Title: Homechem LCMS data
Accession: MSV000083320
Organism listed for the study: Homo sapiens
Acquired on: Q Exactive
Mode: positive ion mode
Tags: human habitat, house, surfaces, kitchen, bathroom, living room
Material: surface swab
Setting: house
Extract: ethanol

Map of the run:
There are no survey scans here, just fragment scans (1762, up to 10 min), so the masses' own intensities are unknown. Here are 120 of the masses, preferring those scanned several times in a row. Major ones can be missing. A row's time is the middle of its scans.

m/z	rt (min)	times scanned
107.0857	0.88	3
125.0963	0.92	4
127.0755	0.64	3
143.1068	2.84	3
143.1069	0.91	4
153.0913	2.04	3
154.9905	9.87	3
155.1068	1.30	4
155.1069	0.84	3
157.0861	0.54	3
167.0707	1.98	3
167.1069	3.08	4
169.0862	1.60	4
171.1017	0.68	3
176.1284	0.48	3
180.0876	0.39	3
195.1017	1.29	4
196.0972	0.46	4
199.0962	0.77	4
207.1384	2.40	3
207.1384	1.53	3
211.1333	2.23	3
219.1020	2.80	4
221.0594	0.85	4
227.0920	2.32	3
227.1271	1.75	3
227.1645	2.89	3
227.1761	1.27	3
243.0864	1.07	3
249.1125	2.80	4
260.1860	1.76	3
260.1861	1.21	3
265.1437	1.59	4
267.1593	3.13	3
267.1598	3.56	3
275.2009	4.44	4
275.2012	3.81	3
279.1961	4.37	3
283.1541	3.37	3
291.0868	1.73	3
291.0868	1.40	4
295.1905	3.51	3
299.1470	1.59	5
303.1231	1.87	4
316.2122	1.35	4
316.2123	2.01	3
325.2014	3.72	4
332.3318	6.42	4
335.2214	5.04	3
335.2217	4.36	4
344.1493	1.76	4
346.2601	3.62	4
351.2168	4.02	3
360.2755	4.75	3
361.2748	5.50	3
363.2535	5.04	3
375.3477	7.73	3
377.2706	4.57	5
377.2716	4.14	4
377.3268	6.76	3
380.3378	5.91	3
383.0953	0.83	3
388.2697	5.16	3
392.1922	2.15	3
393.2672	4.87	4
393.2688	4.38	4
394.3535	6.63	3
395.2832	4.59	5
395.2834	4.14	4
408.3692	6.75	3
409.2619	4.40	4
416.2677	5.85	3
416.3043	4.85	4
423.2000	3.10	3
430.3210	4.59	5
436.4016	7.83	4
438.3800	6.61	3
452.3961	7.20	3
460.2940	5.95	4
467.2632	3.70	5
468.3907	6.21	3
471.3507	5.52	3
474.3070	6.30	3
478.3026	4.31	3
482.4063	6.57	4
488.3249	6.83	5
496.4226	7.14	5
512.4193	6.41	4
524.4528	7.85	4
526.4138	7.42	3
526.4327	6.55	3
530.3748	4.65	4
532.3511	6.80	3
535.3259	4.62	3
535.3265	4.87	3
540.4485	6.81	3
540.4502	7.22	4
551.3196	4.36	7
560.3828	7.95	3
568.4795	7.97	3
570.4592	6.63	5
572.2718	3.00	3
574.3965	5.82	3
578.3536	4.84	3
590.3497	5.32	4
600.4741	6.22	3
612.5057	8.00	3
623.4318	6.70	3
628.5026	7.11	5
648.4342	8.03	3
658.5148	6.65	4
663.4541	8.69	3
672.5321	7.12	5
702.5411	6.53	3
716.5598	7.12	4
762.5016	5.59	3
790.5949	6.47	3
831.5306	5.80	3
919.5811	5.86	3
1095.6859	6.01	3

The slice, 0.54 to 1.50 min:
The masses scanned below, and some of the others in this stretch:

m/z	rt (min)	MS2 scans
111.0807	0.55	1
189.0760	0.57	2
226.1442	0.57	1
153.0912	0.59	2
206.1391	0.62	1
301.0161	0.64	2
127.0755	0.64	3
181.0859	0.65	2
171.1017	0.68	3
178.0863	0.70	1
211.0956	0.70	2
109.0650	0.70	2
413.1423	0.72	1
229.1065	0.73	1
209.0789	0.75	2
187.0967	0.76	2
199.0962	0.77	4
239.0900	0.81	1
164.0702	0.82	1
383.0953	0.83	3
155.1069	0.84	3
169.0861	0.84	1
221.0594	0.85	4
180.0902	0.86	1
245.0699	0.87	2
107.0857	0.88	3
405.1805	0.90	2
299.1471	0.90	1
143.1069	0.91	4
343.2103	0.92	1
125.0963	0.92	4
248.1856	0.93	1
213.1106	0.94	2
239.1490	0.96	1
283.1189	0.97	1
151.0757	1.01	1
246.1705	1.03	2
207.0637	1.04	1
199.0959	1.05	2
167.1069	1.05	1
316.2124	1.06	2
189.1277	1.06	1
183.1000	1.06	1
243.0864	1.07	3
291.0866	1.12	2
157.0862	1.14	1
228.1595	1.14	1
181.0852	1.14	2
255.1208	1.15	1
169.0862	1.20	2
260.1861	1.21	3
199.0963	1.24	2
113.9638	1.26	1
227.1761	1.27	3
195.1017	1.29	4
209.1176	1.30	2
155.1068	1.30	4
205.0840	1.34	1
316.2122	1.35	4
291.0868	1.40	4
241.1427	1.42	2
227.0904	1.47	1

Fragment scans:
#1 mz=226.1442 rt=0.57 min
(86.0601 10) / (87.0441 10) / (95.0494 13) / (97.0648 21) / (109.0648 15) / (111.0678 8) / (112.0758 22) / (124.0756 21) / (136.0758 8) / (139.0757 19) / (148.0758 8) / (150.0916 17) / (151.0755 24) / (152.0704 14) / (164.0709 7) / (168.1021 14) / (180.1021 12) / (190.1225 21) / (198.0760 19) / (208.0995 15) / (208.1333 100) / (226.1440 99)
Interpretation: C12H20NO3+; most likely C12H19NO3 as [M+H]+. No structure assigned.
Peaks:
  86.0601 C4H8NO+
  87.0441 C4H7O2+
  95.0494 C6H7O+
  97.0648 C6H9O+
  109.0648 C7H9O+
  112.0758 C6H10NO+
  124.0756 C7H10NO+
  136.0758 C8H10NO+ loss of C4H10O2
  139.0757 C8H11O2+ loss of C4H9NO
  148.0758 C9H10NO+
  150.0916 C9H12NO+ loss of C3H8O2
  151.0755 C9H11O2+ loss of C3H9NO
  152.0704 C8H10NO2+ loss of C4H10O
  164.0709 C9H10NO2+
  168.1021 C9H14NO2+ loss of C3H6O
  180.1021 C10H14NO2+ loss of C2H6O
  190.1225 C12H16NO+ loss of 2 H2O
  208.1333 C12H18NO2+ loss of H2O
  226.1440 precursor

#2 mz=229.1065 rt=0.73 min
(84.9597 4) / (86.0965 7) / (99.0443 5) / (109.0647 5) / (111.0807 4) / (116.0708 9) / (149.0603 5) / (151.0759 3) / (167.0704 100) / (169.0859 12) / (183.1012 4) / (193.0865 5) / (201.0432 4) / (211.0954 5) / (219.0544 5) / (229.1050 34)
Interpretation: C11H17O5+; most likely C11H16O5 as [M+H]+. No structure assigned. This scan alone may not settle the call.
Possible structures for C11H16O5 [M+H]+ (probability):
  3-(4-hydroxy-3,5-dimethoxyphenyl)propane-1,2-diol, COc1cc(CC(O)CO)cc(OC)c1O, p=32%
  chlamydospordiol, COc1cc(=O)oc(C(C)C(C)O)c1CO, p=3%
  other, p=65%
Peaks:
  99.0443 C5H7O2+
  109.0647 C7H9O+
  149.0603 C9H9O2+
  167.0704 C9H11O3+ loss of C2H6O2
  169.0859 C9H13O3+ loss of C2H4O2
  183.1012 C10H15O3+ loss of CH2O2
  193.0865 C11H13O3+ loss of 2 H2O
  229.1050 precursor

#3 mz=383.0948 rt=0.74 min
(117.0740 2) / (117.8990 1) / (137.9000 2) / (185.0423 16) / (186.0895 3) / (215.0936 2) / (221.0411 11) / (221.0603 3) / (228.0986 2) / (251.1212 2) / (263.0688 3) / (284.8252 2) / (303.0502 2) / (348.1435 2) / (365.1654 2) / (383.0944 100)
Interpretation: Ion formula C15H20NaO10+; adduct and structure open. This scan alone may not settle the call.

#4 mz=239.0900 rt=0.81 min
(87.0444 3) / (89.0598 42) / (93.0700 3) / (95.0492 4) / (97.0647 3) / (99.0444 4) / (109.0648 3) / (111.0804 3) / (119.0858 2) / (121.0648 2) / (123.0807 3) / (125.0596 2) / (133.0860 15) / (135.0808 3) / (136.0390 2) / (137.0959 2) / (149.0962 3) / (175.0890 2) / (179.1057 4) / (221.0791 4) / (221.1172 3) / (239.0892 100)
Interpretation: C10H16NaO5+; most likely C10H16O5 as [M+Na]+. No structure assigned.
Peaks:
  87.0444 C4H7O2+
  89.0598 C4H9O2+
  93.0700 C7H9+
  95.0492 C6H7O+
  97.0647 C6H9O+
  99.0444 C5H7O2+
  109.0648 C7H9O+
  111.0804 C7H11O+
  119.0858 C9H11+
  121.0648 C8H9O+
  125.0596 C7H9O2+
  133.0860 C6H13O3+
  137.0959 C9H13O+
  221.0791 C10H14NaO4+ loss of H2O
  239.0892 precursor

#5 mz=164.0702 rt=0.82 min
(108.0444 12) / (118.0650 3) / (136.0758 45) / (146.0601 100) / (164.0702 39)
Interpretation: C9H10NO2+; most likely C9H9NO2 as [M+H]+. No structure assigned.
Peaks:
  108.0444 C6H6NO+ loss of C3H4O
  136.0758 C8H10NO+ loss of CO
  146.0601 C9H8NO+ loss of H2O
  164.0702 precursor

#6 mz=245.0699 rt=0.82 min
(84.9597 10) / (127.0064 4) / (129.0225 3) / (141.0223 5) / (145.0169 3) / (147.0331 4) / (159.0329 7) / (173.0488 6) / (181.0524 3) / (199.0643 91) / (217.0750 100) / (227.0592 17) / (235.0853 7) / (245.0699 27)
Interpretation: Likely metal adduct ion.

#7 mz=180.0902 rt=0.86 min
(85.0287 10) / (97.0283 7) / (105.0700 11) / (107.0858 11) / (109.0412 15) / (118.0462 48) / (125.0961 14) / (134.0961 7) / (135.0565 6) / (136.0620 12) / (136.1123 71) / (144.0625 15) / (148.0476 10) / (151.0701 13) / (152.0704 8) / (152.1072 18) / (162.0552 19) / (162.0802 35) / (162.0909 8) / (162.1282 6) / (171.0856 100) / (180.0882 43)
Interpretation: Mass differences fit H2O to 162.0802. Low-mass fragments fit 136.0620 C5H6N5+, 134.0961 C9H12N+, 107.0858 C8H11+, 105.0700 C8H9+. No confident formula. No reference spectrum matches.

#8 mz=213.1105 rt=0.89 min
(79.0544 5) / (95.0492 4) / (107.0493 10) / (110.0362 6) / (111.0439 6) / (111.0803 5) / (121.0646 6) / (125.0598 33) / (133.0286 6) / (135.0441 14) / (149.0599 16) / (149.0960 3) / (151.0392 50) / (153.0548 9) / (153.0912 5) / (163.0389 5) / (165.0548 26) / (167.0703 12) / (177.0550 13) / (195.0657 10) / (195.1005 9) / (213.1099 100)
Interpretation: Ion formula probably C9H18NaO4+. This scan alone may not settle the call.

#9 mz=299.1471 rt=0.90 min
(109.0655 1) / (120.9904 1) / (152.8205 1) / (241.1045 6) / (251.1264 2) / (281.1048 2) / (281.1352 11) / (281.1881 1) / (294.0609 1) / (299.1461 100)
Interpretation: Ion formula probably C13H24NaO6+.
Peaks:
  109.0655 C7H9O+
  241.1045 C10H18NaO5+ loss of C3H6O
  251.1264 C12H20NaO4+ loss of CH4O2
  281.1352 C13H22NaO5+ loss of H2O
  299.1461 precursor

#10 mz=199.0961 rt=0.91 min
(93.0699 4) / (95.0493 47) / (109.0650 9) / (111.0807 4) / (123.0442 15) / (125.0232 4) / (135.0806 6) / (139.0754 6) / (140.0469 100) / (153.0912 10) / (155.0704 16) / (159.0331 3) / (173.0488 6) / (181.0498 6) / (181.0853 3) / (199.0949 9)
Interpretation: Ion formula probably C10H15O4+. This scan alone may not settle the call.
Peaks:
  95.0493 C6H7O+
  109.0650 C7H9O+ loss of C3H6O3
  123.0442 C7H7O2+ loss of C3H8O2
  125.0232 C6H5O3+ loss of C4H10O
  139.0754 C8H11O2+ loss of C2H4O2
  140.0469 C7H8O3+•
  153.0912 C9H13O2+ loss of CH2O2
  155.0704 C8H11O3+ loss of C2H4O
  199.0949 precursor

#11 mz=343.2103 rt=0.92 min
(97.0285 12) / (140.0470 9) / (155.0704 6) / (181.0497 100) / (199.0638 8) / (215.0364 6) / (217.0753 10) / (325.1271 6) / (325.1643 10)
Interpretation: Ion formula probably C16H32NaO6+. This scan alone may not settle the call.

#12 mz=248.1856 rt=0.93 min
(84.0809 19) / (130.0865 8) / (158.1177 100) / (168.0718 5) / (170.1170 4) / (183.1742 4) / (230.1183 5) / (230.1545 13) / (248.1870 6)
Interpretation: Ion formula C12H26NO4+; adduct and structure open.
Peaks:
  84.0809 C5H10N+
  130.0865 C6H12NO2+
  158.1177 C8H16NO2+ loss of C4H10O2
  170.1170 C9H16NO2+
  248.1870 precursor

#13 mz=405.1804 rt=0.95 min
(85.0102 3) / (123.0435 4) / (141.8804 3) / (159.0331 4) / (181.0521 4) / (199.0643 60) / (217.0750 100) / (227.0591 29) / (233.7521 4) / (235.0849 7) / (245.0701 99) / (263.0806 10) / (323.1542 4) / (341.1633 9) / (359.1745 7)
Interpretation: Candidate ion formulas, none certain: C16H29N4O6S+ 0.17. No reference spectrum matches.

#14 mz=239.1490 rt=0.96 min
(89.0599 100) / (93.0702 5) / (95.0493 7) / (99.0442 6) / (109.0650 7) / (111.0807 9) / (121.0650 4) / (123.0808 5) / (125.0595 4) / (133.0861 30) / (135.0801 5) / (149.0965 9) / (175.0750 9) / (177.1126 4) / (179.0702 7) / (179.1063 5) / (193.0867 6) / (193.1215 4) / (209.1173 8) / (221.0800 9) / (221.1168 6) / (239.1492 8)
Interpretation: Tentatively pentaethylene glycol, OCCOCCOCCOCCOCCO or a related isomer (C10H22O6, [M+H]+).
Possible structures for C10H22O6 [M+H]+ (probability):
  pentaethylene glycol, OCCOCCOCCOCCOCCO, p=43%
  2-[2-[1-[2-(2-hydroxyethoxy)ethoxy]ethoxy]ethoxy]ethanol, CC(OCCOCCO)OCCOCCO, p=3%
  other, p=54%
Peaks:
  89.0599 C4H9O2+
  93.0702 C7H9+
  95.0493 C6H7O+
  99.0442 C5H7O2+
  109.0650 C7H9O+
  111.0807 C7H11O+
  121.0650 C8H9O+
  125.0595 C7H9O2+
  133.0861 C6H13O3+
  149.0965 C10H13O+
  177.1126 C8H17O4+ loss of C2H6O2
  239.1492 precursor

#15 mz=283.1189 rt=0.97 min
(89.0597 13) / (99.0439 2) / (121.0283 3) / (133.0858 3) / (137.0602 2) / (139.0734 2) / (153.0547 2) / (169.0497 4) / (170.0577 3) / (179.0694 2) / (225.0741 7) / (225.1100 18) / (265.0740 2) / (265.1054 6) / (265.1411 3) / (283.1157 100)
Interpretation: Low-mass fragments fit 153.0547 C8H9O3+, 137.0602 C8H9O2+, 89.0597 C4H9O2+. Often a marker: 89.0597 (polyethylene glycol unit); isomers are possible. No confident formula. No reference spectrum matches.

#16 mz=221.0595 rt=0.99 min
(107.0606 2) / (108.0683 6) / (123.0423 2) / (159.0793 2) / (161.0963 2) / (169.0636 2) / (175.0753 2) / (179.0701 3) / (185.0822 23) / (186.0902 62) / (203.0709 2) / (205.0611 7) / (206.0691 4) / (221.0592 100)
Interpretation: C10H10ClN4+; most likely C10H9ClN4 as [M+H]+. No structure assigned. This scan alone may not settle the call.
Possible structures for C10H9ClN4 [M+H]+ (probability):
  4-N-(6-chloropyridazin-3-yl)benzene-1,4-diamine, Nc1ccc(Nc2ccc(Cl)nn2)cc1, p=26%
  4-N-(5-chloropyrimidin-2-yl)benzene-1,4-diamine, Nc1ccc(Nc2ncc(Cl)cn2)cc1, p=4%
  Nc1ccc(Nc2nccc(Cl)n2)cc1 (in silico), p=3%
  other, p=67%
Peaks:
  185.0822 C10H9N4+ loss of HCl
  186.0902 C10H10N4+•
  221.0592 precursor

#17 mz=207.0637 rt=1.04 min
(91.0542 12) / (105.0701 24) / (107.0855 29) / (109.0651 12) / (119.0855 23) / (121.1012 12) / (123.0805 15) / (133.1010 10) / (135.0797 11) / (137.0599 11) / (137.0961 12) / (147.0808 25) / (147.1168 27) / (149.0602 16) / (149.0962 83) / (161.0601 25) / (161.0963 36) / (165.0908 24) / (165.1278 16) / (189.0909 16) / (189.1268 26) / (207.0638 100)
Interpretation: Low-mass fragments fit 119.0855 C9H11+, 109.0651 C7H9O+, 107.0855 C8H11+, 105.0701 C8H9+, 91.0542 C7H7+. No confident formula. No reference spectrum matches.

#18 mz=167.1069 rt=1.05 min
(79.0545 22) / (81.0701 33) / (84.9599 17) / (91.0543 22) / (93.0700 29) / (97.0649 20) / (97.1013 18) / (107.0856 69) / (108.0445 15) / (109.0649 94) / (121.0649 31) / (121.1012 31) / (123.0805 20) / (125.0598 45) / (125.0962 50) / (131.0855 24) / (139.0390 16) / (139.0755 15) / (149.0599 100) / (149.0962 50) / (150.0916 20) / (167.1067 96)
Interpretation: C10H15O2+; most likely C10H14O2 as [M+H]+. No structure assigned.
Peaks:
  79.0545 C6H7+ loss of C4H8O2
  81.0701 C6H9+ loss of C4H6O2
  91.0543 C7H7+ loss of C3H8O2
  93.0700 C7H9+ loss of C3H6O2
  97.0649 C6H9O+ loss of C4H6O
  97.1013 C7H13+ loss of C3H2O2
  107.0856 C8H11+ loss of C2H4O2
  109.0649 C7H9O+ loss of C3H6O
  121.0649 C8H9O+ loss of C2H6O
  125.0598 C7H9O2+ loss of C3H6
  131.0855 C10H11+ loss of 2 H2O
  139.0755 C8H11O2+ loss of C2H4
  149.0962 C10H13O+ loss of H2O
  167.1067 precursor

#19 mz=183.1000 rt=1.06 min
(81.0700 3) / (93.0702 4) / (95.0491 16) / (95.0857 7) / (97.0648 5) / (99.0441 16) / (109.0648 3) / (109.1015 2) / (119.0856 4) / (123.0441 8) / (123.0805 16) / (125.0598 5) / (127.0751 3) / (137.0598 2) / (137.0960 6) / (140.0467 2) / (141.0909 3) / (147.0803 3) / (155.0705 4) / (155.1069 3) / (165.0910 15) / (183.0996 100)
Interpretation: Low-mass fragments fit 155.1069 C9H15O2+, 155.0705 C8H11O3+, 125.0598 C7H9O2+, 123.0441 C7H7O2+, 119.0856 C9H11+, 109.1015 C8H13+, 109.0648 C7H9O+, 99.0441 C5H7O2+, 97.0648 C6H9O+, 95.0857 C7H11+, 95.0491 C6H7O+, 93.0702 C7H9+, 81.0700 C6H9+. No confident formula. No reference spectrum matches.

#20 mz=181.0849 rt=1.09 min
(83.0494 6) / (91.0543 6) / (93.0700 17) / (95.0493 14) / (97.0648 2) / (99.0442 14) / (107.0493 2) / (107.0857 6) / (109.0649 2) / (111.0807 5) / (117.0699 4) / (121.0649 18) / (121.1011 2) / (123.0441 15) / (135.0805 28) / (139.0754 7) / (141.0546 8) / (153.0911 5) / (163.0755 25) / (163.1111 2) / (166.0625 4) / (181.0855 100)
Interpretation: Mass differences fit C2H2O to 139.0754. Low-mass fragments fit 141.0546 C7H9O3+, 123.0441 C7H7O2+, 121.0649 C8H9O+, 117.0699 C9H9+, 111.0807 C7H11O+, 109.0649 C7H9O+, 107.0857 C8H11+, 107.0493 C7H7O+, 99.0442 C5H7O2+, 97.0648 C6H9O+, 95.0493 C6H7O+, 93.0700 C7H9+, 91.0543 C7H7+, 83.0494 C5H7O+. Often a marker: 91.0543 (benzyl or tropylium); isomers are possible. No confident formula. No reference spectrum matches.

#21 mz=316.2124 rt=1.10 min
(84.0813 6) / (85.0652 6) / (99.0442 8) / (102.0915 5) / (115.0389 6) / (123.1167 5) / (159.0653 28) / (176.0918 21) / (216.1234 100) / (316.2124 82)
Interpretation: [M+H]+ of C16H29NO5; best candidate, uncertain: COC(=O)CCC(=O)OCCN1C(C)(C)CC(O)CC1(C)C.
Possible structures for C16H29NO5 [M+H]+ (probability):
  COC(=O)CCC(=O)OCCN1C(C)(C)CC(O)CC1(C)C, p=66%
  C=C(CC(=O)OC)OOCCN1C(C)(C)CC(O)CC1(C)C, p=6%
  COC(=O)CCC(=O)OCCN1C(C)(C)CCC(O)C1(C)C, p=3%
  other, p=25%
Peaks:
  84.0813 C5H10N+
  85.0652 C5H9O+
  99.0442 C5H7O2+
  102.0915 C5H12NO+
  115.0389 C5H7O3+
  123.1167 C9H15+
  159.0653 C7H11O4+
  176.0918 C7H14NO4+
  216.1234 C10H18NO4+
  316.2124 precursor

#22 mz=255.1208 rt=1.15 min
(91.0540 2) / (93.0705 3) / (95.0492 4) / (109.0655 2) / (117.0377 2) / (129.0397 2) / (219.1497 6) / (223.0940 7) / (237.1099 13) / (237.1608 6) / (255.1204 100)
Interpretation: Ion formula probably C11H20NaO5+.
Peaks:
  91.0540 C7H7+
  93.0705 C7H9+
  95.0492 C6H7O+
  109.0655 C7H9O+
  223.0940 C10H16NaO4+ loss of CH4O
  237.1099 C11H18NaO4+ loss of H2O
  255.1204 precursor

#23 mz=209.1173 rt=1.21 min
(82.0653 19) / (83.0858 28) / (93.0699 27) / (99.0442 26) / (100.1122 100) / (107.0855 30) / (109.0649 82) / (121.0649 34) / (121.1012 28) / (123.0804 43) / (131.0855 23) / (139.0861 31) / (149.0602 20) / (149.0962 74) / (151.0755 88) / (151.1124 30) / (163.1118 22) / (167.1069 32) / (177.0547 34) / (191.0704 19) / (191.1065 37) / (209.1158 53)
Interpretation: Mass differences fit H2O to 191.1065, C2H2O to 167.1069, CH2O2 to 163.1118, C2H4O2 to 149.0962. Low-mass fragments fit 163.1118 C11H15O+, 151.1124 C10H15O+, 149.0962 C10H13O+, 131.0855 C10H11+, 121.0649 C8H9O+, 109.0649 C7H9O+, 107.0855 C8H11+, 100.1122 C6H14N+, 99.0442 C5H7O2+, 93.0699 C7H9+, 83.0858 C6H11+. No confident formula. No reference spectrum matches.

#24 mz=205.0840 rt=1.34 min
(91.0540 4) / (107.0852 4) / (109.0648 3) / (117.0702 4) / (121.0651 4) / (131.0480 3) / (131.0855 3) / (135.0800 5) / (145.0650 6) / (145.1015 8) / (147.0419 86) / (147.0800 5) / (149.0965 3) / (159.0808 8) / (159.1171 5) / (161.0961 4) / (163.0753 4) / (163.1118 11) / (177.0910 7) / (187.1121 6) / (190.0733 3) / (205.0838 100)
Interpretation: Ion formula probably C10H14NaO3+.
Possible structures for C10H14O3 [M+Na]+ (probability):
  2,2,6-trimethyl-7,7a-dihydro-3aH-1,3-benzodioxol-4-one, CC1=CC(=O)C2OC(C)(C)OC2C1, p=9%
  2,2-dimethyl-4,4a,8,8a-tetrahydro-1,3-benzodioxin-5-one, CC1(C)OCC2C(=O)C=CCC2O1, p=7%
  5-[(4S)-2,2-dimethyl-1,3-dioxolan-4-yl]penta-2,4-dienal, CC1(C)OCC(C=CC=CC=O)O1, p=6%
  2,2,3a-trimethyl-4,7a-dihydro-1,3-benzodioxol-5-one, CC1(C)OC2C=CC(=O)CC2(C)O1, p=4%
  2,2,7a-trimethyl-3a,4-dihydro-1,3-benzodioxol-5-one, CC1(C)OC2CC(=O)C=CC2(C)O1, p=3%
  other, p=71%
Peaks:
  91.0540 C7H7+
  107.0852 C8H11+ loss of C2H3NaO3
  117.0702 C9H9+
  121.0651 C8H9O+ loss of C2H5NaO2
  131.0855 C10H11+
  145.0650 C10H9O+
  147.0419 C7H8NaO2+ loss of C3H6O
  147.0800 C10H11O+
  163.0753 C10H11O2+
  205.0838 precursor

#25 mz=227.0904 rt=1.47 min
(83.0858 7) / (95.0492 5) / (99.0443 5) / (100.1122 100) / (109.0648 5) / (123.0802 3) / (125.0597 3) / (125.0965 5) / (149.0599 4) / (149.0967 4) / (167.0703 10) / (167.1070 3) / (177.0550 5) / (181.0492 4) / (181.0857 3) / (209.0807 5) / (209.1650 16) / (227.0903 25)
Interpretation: Low-mass fragments fit 83.0858 C6H11+. No confident formula. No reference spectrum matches.

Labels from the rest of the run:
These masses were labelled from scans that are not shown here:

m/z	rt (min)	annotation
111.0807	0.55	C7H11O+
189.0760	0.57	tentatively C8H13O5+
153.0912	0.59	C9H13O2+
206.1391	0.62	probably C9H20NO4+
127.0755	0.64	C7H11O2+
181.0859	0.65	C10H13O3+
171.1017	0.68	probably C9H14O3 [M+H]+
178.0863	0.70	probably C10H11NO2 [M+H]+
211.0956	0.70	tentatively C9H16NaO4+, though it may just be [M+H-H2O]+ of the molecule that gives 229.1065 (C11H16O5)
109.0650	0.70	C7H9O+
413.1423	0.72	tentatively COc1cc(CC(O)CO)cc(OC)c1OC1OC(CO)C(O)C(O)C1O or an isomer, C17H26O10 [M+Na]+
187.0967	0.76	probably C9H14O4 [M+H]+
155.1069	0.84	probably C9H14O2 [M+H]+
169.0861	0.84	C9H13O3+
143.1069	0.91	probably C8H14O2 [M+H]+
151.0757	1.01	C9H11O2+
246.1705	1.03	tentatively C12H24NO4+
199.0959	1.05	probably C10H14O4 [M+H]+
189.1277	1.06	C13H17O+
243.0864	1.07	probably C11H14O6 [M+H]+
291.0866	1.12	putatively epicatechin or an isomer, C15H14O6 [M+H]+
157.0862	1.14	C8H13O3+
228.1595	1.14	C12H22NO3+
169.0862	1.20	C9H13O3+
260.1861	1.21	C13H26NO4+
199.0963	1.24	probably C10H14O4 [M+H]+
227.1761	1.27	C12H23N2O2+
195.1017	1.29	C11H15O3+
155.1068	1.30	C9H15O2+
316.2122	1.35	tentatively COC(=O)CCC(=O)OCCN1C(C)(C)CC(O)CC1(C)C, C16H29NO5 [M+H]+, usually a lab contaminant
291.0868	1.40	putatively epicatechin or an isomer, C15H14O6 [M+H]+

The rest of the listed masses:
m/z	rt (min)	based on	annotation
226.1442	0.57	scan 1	probably C12H19NO3 [M+H]+
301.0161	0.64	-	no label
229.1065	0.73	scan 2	probably C11H16O5 [M+H]+
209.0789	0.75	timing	probably [M+Na]+ of the molecule that gives 187.0967 (C9H14O4)
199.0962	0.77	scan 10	tentatively C10H15O4+
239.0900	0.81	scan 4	probably C10H16O5 [M+Na]+
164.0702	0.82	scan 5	probably C9H9NO2 [M+H]+
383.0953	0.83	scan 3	probably C15H20NaO10+
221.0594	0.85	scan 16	probably C10H9ClN4 [M+H]+
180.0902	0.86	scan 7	no label
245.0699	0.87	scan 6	probably a metal adduct ion
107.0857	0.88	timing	probably [M+H-2H2O]+ of the molecule that gives 143.1069 (C8H14O2)
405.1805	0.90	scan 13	no label
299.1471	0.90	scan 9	tentatively C13H24NaO6+
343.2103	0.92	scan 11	tentatively C16H32NaO6+
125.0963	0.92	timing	probably [M+H-H2O]+ of the molecule that gives 143.1069 (C8H14O2)
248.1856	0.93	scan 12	C12H26NO4+
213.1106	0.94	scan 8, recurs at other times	tentatively C9H18NaO4+ (perhaps background, or a peak's tail)
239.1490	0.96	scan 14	tentatively pentaethylene glycol or an isomer, C10H22O6 [M+H]+, usually a lab contaminant
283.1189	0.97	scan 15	no label
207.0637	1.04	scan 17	no label
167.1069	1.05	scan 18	probably C10H14O2 [M+H]+
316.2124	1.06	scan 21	tentatively COC(=O)CCC(=O)OCCN1C(C)(C)CC(O)CC1(C)C, C16H29NO5 [M+H]+, usually a lab contaminant
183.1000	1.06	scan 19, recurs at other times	no label (perhaps background, or a peak's tail)
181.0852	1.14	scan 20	no label
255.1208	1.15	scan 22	tentatively C11H20NaO5+
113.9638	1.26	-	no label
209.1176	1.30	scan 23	no label
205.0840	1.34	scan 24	tentatively C10H14NaO3+
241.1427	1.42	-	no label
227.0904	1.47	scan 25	no label

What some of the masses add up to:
- At 0.76 min, 2 masses probably come from one molecule, C9H14O4: 187.0967 [M+H]+ and 209.0789 [M+Na]+.
- At 0.91 min, 3 masses probably come from one molecule, C8H14O2: 143.1069 [M+H]+, 125.0963 [M+H-H2O]+ and 107.0857 [M+H-2H2O]+.